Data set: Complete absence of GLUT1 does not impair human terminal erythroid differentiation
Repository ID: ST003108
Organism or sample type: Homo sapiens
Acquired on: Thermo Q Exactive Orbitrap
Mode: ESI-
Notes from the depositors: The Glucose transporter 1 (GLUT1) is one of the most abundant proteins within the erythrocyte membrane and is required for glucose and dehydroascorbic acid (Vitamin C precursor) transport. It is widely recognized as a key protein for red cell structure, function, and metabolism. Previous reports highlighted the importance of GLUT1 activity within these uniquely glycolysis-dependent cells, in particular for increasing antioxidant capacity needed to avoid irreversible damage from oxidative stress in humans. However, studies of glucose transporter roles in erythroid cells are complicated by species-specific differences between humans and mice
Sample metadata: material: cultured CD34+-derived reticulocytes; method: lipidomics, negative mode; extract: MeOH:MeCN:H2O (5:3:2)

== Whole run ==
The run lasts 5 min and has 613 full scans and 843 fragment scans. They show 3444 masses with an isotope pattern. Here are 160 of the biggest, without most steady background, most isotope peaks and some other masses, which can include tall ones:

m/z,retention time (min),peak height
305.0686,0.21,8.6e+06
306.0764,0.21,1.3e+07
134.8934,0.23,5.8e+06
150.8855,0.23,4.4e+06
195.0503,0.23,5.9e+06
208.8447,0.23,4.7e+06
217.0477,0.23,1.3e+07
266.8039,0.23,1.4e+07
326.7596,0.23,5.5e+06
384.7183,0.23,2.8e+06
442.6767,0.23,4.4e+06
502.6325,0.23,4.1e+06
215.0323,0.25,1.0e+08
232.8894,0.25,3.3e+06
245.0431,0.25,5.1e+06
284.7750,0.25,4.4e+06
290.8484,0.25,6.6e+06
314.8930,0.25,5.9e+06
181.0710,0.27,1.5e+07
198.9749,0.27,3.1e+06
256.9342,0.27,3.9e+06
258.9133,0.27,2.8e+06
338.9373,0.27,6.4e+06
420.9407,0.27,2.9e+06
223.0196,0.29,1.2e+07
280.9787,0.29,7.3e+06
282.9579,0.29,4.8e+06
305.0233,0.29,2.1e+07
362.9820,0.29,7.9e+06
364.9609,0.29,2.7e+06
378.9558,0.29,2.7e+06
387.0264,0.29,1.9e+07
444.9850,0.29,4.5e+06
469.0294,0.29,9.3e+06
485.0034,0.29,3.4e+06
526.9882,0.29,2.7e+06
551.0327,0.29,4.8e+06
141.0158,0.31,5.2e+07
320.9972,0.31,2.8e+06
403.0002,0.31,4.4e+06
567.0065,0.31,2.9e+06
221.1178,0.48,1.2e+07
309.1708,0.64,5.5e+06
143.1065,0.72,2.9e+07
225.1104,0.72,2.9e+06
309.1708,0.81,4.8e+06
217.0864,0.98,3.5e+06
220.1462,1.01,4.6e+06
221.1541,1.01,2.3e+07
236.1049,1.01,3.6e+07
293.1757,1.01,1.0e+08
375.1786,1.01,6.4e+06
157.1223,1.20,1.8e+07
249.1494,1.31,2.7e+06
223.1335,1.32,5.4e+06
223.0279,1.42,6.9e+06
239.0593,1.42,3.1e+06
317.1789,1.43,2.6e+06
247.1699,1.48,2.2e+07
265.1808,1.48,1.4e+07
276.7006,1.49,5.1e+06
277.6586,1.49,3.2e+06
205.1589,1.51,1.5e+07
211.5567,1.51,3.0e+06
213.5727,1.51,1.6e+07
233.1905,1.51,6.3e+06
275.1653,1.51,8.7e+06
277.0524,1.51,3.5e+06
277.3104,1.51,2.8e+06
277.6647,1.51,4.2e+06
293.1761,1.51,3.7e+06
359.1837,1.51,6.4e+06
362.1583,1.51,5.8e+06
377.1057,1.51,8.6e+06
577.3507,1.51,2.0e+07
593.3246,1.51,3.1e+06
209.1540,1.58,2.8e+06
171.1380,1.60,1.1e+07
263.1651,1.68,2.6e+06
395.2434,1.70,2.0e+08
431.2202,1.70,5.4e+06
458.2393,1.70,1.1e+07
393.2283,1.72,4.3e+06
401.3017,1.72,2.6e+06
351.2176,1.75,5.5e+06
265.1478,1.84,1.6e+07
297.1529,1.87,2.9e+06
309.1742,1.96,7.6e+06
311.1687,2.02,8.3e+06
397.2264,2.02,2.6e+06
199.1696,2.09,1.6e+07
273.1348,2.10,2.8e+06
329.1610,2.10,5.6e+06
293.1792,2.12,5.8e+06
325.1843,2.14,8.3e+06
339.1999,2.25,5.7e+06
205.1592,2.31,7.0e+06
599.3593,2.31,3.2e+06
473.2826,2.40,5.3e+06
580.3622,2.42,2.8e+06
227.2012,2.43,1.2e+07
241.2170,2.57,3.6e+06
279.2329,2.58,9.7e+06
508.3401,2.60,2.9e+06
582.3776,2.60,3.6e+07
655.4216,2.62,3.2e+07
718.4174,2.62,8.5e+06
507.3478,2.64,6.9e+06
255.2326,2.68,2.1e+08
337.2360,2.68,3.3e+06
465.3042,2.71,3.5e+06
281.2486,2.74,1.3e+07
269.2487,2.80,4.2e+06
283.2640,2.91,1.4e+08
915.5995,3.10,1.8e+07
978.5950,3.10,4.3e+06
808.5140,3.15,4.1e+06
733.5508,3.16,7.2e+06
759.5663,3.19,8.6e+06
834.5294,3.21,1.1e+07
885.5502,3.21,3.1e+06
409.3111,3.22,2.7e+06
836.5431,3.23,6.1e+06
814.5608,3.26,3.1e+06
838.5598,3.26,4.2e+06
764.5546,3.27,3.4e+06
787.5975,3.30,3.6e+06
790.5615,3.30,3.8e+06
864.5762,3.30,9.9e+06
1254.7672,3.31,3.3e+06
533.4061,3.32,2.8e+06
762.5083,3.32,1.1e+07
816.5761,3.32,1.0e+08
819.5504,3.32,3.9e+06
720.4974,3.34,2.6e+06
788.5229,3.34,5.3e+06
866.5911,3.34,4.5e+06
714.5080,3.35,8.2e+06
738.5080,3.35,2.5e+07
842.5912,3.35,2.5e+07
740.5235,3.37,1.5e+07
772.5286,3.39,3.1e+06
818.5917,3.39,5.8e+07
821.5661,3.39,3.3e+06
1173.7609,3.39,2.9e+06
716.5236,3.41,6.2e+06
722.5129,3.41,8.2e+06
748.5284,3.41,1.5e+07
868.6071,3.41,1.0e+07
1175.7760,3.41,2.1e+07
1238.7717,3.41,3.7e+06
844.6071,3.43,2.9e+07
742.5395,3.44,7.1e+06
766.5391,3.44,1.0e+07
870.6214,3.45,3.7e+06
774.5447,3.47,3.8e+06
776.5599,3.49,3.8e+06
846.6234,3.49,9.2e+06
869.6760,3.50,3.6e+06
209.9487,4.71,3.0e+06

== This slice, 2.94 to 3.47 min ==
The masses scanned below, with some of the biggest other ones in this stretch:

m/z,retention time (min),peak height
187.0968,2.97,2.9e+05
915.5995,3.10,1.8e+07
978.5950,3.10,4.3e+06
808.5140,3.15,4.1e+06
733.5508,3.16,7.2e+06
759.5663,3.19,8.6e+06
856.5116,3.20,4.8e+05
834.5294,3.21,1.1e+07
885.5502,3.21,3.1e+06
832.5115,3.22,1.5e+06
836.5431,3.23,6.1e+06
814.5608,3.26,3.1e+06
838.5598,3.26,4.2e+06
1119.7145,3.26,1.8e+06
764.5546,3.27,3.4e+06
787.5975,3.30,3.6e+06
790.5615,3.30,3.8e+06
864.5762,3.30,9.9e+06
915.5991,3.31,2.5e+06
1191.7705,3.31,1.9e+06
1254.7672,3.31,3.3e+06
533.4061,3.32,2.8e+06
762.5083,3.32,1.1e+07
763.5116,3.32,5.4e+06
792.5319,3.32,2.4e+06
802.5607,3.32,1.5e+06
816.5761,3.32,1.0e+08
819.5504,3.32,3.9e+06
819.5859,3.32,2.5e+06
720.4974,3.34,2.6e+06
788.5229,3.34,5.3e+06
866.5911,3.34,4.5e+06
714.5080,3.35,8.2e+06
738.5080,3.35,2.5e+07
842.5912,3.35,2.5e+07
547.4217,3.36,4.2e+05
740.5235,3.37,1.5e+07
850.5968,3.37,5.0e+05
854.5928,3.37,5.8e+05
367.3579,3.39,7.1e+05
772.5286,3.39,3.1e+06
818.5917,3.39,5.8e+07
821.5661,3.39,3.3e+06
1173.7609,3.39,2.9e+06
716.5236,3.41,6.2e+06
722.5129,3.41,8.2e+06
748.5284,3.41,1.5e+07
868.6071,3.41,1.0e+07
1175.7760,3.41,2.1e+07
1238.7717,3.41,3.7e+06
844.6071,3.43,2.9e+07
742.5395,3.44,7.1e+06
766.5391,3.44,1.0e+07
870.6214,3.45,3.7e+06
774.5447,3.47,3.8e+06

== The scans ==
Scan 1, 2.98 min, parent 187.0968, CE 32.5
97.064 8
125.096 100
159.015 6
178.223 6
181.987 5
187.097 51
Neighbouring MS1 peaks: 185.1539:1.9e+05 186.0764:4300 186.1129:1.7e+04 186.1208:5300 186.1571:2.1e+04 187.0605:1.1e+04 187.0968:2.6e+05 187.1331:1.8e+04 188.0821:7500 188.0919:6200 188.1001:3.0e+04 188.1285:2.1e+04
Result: [M-H]- of C9H16O4, probably Azelaic acid, O=C(O)CCCCCCCC(=O)O. This scan alone may not settle the call.
Peaks:
  125.096 C8H13O- (loss of CH2O3)
  187.097 precursor
Chance of each structure for C9H16O4 [M-H]-:
  Azelaic acid, O=C(O)CCCCCCCC(=O)O 0.72
  something else 0.28

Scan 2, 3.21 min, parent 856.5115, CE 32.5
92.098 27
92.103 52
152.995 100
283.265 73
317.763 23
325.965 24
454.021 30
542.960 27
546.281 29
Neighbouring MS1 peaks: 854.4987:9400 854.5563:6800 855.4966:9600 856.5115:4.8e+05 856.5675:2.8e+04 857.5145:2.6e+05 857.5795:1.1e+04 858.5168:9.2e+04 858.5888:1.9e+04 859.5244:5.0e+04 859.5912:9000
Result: Ion formula C46H76NNaO10P-; adduct and structure open. This ion alone may not settle the call.

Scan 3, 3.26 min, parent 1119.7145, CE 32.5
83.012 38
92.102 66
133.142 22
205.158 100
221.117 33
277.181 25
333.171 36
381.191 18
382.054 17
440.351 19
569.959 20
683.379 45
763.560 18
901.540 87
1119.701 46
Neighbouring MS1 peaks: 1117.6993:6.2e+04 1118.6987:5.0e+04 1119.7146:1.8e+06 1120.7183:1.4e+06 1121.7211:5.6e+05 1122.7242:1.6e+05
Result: Tentatively CC(C)(C)c1cc(CCC(=O)OC(OC(=O)CCc2cc(C(C)(C)C)c(O)c(C(C)(C)C)c2)(OC(=O)CCc2cc(C(C)(C)C)c(O)c(C(C)(C)C)c2)OC(=O)CCc2cc(C(C)(C)C)c(O)c(C(C)(C)C)c2)cc(C(C)(C)C)c1O or a related isomer (C69H100O12, [M-H]-).

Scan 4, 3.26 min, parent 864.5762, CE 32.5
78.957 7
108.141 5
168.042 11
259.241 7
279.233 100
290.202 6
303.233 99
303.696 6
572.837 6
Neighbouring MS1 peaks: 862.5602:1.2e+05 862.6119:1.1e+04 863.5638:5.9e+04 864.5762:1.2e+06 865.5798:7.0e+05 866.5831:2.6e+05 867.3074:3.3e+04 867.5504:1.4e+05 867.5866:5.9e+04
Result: Likely formula C46H80NO8P ([M+CH3COO]-, ion C48H83NO10P-). Likely class: Glycerophospholipids.
Peaks:
  168.042 C4H11NO4P-

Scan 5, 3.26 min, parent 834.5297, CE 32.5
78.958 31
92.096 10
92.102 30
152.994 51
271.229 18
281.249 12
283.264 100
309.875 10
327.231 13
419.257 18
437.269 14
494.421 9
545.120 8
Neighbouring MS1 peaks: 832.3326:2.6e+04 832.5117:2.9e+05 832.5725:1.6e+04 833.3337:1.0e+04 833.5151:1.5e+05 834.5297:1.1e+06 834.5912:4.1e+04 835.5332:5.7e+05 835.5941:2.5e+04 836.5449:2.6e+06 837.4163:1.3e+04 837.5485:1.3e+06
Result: Ion formula C46H77NO10P-; adduct and structure open. This scan alone may not settle the call.

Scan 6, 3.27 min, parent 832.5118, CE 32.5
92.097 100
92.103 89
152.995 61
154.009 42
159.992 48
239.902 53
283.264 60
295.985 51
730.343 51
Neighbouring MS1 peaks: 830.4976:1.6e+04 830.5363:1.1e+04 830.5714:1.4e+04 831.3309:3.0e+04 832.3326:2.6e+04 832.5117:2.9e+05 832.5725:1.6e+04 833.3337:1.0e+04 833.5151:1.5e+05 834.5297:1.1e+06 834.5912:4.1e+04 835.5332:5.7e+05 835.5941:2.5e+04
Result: Best ion formula, uncertain: C44H76NNaO10P-. This ion alone may not settle the call. Some main peaks are unassigned, so the spectrum may be mixed.

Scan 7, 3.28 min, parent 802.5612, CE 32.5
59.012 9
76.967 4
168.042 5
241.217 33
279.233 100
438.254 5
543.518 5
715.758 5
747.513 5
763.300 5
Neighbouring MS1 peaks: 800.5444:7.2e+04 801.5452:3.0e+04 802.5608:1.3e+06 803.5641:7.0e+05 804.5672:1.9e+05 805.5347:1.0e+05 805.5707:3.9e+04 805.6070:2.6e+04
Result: Likely formula C42H80NO8P ([M+HCOO]-, ion C43H81NO10P-). Likely class: Glycerophospholipids.
Peaks:
  168.042 C4H11NO4P-
  241.217 C15H29O2-
  279.233 C18H31O2-

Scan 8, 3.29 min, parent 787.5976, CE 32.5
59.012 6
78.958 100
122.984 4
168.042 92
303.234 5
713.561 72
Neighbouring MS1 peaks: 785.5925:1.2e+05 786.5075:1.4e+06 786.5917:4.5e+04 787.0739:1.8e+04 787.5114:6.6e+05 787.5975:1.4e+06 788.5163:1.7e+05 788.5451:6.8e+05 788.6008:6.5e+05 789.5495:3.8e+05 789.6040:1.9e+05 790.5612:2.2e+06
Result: Best ion formula, uncertain: C43H84N2O8P-. This spectrum alone may not be enough to confirm it.

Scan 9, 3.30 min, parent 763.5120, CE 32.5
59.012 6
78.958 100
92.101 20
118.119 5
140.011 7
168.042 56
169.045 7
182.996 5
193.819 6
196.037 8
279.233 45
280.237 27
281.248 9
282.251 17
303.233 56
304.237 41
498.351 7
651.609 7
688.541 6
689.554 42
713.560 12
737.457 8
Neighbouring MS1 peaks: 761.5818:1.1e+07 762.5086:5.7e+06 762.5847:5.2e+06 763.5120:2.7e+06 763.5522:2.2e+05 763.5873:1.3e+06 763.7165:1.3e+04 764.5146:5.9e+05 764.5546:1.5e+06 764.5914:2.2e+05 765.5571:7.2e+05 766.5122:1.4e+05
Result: Best ion formula, uncertain: C43H73NO8P-. What was isolated is the M+1 isotope of that ion.

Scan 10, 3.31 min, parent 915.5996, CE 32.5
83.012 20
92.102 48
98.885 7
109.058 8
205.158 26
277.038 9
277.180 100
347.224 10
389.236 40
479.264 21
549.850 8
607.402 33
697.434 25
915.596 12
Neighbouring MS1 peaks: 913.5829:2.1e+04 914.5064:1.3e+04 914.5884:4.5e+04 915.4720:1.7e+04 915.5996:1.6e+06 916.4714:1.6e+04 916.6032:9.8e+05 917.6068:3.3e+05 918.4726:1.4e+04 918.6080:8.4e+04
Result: Ion formula C56H83O10-; adduct and structure open. This scan alone may not settle the call.

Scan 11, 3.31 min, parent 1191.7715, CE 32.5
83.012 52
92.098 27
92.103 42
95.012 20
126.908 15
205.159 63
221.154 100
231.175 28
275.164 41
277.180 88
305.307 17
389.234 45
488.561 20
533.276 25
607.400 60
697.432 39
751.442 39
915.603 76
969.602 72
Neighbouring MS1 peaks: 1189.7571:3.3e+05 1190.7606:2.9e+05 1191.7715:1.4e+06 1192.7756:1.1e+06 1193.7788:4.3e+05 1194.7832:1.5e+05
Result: Best ion formula, uncertain: C73H107O13-.

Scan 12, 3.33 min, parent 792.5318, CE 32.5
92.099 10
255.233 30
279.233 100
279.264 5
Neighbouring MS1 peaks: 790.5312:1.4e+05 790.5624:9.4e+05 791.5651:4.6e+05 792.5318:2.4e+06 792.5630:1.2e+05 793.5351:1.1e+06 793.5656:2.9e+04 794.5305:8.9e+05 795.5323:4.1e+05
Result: Comes out with scan 7, and together they fit one molecule, C42H80NO8P, as [M+HCOO]- there and [M+Cl]- here. A weak lead: PC 34:2, C42H80NO8P, [M+Cl]-.
Peaks:
  255.233 C16H31O2-
  279.233 C18H31O2-

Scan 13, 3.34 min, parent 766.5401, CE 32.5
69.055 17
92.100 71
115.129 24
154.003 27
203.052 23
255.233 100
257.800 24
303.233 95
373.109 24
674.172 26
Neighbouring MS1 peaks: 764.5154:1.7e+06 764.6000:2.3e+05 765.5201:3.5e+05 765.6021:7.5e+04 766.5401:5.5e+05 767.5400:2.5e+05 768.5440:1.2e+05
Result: Likely formula C43H78NO8P ([M-H]-, ion C43H77NO8P-). Likely class: Glycerophospholipids.
Peaks:
  255.233 C16H31O2-
Chance of each structure for C43H78NO8P [M-H]-:
  CCCCCC=CCC=CCC=CCC=CCCCC(=O)OC(COC(=O)CCCCCCCCCCCCCCC)COP(=O)(O)OCCN(C)C 0.17
  CCC=CCC=CCC=CCC=CCCCCCCC(=O)OCC(COP(=O)(O)OCCN(C)C)OC(=O)CCCCCCCCCCCCCCC 0.16
  CCC=CCC=CCC=CCCCCCCCC(=O)OCC(COP(=O)(O)OCCN(C)C)OC(=O)CCCCCCCC=CCCCCCCCC 0.03
  something else 0.64

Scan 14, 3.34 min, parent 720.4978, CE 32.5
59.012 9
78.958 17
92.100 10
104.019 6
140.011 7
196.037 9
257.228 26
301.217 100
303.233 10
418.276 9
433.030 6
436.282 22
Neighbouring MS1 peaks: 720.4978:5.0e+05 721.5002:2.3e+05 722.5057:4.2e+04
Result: A weak lead: PE O-36:6, C41H72NO7P, [M-H]-.
Peaks:
  140.011 C2H7NO4P-
  196.037 C5H11NO5P-
  301.217 C20H29O2-
  303.233 C20H31O2-
  436.282 C21H43NO6P-

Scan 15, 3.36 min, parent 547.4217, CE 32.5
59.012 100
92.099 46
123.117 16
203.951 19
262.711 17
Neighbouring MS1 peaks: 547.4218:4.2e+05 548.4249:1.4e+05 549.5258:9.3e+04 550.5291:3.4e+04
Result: Best ion formula, uncertain: C30H59O8-. Some main peaks are unassigned, so the spectrum may be mixed.

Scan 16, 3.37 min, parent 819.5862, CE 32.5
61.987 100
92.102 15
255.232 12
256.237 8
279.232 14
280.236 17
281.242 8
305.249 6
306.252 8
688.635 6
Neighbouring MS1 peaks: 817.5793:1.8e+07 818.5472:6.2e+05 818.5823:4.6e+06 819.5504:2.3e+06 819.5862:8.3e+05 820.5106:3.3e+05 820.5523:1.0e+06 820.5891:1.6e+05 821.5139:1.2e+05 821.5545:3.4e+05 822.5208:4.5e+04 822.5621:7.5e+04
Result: Best ion formula, uncertain: C43H84N2O10P-. This ion alone may not settle the call. Some main peaks are unassigned, so the spectrum may be mixed. The spectrum may be mixed.

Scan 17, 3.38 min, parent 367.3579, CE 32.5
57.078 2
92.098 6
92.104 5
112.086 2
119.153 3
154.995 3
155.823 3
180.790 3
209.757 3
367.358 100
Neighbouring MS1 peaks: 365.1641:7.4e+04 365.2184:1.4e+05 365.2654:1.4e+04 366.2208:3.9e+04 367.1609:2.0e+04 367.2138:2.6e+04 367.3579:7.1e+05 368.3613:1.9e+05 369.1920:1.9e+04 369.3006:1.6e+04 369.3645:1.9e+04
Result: Best ion formula, uncertain: C24H47O2-.

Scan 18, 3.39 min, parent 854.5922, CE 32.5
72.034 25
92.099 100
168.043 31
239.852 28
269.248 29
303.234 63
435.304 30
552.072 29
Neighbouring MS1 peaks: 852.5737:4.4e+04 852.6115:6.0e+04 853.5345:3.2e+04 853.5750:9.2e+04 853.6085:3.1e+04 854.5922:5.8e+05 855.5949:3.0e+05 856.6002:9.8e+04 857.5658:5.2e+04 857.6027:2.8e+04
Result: Ion formula C47H85NO10P-; adduct and structure open. This scan alone may not settle the call.

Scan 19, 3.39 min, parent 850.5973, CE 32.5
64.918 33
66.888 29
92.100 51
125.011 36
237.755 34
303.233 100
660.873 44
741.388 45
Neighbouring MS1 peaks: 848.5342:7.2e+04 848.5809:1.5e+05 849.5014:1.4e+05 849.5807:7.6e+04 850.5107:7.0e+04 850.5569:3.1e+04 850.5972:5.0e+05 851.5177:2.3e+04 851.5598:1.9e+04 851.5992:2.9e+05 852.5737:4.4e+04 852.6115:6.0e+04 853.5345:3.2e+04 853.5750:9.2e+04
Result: Best ion formula, uncertain: C48H85NO9P-. This ion alone may not settle the call. Some main peaks are unassigned, so the spectrum may be mixed.

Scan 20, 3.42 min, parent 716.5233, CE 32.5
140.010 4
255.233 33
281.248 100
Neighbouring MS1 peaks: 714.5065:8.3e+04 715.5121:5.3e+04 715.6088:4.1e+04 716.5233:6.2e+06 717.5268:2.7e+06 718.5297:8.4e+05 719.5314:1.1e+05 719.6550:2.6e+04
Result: PE 16:0_18:1, C39H76NO8P, [M-H]-; phosphatidylethanolamine by its class-specific fragments.
Peaks:
  140.010 C2H7NO4P-
  255.233 C16H31O2-
  281.248 C18H33O2-

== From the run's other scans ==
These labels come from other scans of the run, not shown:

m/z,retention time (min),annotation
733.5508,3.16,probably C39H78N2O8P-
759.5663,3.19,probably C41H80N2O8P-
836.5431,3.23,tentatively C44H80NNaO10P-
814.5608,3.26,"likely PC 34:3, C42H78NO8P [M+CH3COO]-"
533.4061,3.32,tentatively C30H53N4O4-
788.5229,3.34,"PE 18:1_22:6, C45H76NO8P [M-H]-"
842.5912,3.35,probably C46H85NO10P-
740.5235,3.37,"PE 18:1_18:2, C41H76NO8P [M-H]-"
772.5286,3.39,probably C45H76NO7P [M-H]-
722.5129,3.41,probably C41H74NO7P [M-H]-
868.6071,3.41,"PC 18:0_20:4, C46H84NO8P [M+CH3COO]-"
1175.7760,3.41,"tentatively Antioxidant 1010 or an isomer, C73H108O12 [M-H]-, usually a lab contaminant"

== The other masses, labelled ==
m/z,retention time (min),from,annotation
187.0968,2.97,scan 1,"likely Azelaic acid, C9H16O4 [M-H]-"
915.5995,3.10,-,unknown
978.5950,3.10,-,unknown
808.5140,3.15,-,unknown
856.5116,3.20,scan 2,probably C46H76NNaO10P-
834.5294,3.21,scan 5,probably C46H77NO10P-
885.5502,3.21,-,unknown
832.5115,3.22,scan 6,tentatively C44H76NNaO10P- (the spectrum may be mixed)
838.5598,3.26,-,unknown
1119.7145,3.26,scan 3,"tentatively CC(C)(C)c1cc(CCC(=O)OC(OC(=O)CCc2cc(C(C)(C)C)c(O)c(C(C)(C)C)c2)(OC(=O)CCc2cc(C(C)(C)C)c(O)c(C(C)(C)C)c2)OC(=O)CCc2cc(C(C)(C)C)c(O)c(C(C)(C)C)c2)cc(C(C)(C)C)c1O or an isomer, C69H100O12 [M-H]-"
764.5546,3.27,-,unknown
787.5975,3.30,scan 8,tentatively C43H84N2O8P-
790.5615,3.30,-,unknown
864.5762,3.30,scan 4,probably C46H80NO8P [M+CH3COO]-
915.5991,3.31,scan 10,probably C56H83O10-
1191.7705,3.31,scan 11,tentatively C73H107O13-
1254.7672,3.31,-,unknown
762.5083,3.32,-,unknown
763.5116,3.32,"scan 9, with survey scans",probably an isotope peak of 762.5083
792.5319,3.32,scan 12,"tentatively PC 34:2, C42H80NO8P [M+Cl]-"
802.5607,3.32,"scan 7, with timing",probably [M+HCOO]- of the molecule that gives 792.5319 (tentatively PC 34:2)
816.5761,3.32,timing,probably [M+CH3COO]- of the molecule that gives 792.5319 (tentatively PC 34:2)
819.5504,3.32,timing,probably [M+NO3]- of the molecule that gives 792.5319 (tentatively PC 34:2)
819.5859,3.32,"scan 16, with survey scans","probably an isotope peak of 816.5761, and not the ion that its scan alone suggests"
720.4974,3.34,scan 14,"tentatively PE O-36:6, C41H72NO7P [M-H]-"
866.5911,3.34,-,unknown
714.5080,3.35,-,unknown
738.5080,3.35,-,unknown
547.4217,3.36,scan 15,tentatively C30H59O8- (the spectrum may be mixed)
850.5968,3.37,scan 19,tentatively C48H85NO9P- (the spectrum may be mixed)
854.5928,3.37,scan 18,probably C47H85NO10P-
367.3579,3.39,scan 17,tentatively C24H47O2-
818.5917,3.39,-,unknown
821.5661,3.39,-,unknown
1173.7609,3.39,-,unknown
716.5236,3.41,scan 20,"PE 16:0_18:1, C39H76NO8P [M-H]-"
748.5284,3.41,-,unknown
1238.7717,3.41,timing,"probably [M+NO3]- of the molecule that gives 1175.7760 (tentatively Antioxidant 1010 or an isomer), usually a lab contaminant"
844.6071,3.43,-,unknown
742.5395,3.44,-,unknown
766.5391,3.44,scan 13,probably C43H78NO8P [M-H]-
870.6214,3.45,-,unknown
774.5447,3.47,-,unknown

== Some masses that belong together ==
- At 3.32 min, 4 masses probably come from one molecule, tentatively PC 34:2 (C42H80NO8P): 792.5319 [M+Cl]-, 802.5607 [M+HCOO]-, 816.5761 [M+CH3COO]- and 819.5504 [M+NO3]-.
- At 3.41 min, 2 masses probably come from one molecule, tentatively Antioxidant 1010 or an isomer (C73H108O12), usually a lab contaminant: 1175.7760 [M-H]- and 1238.7717 [M+NO3]-.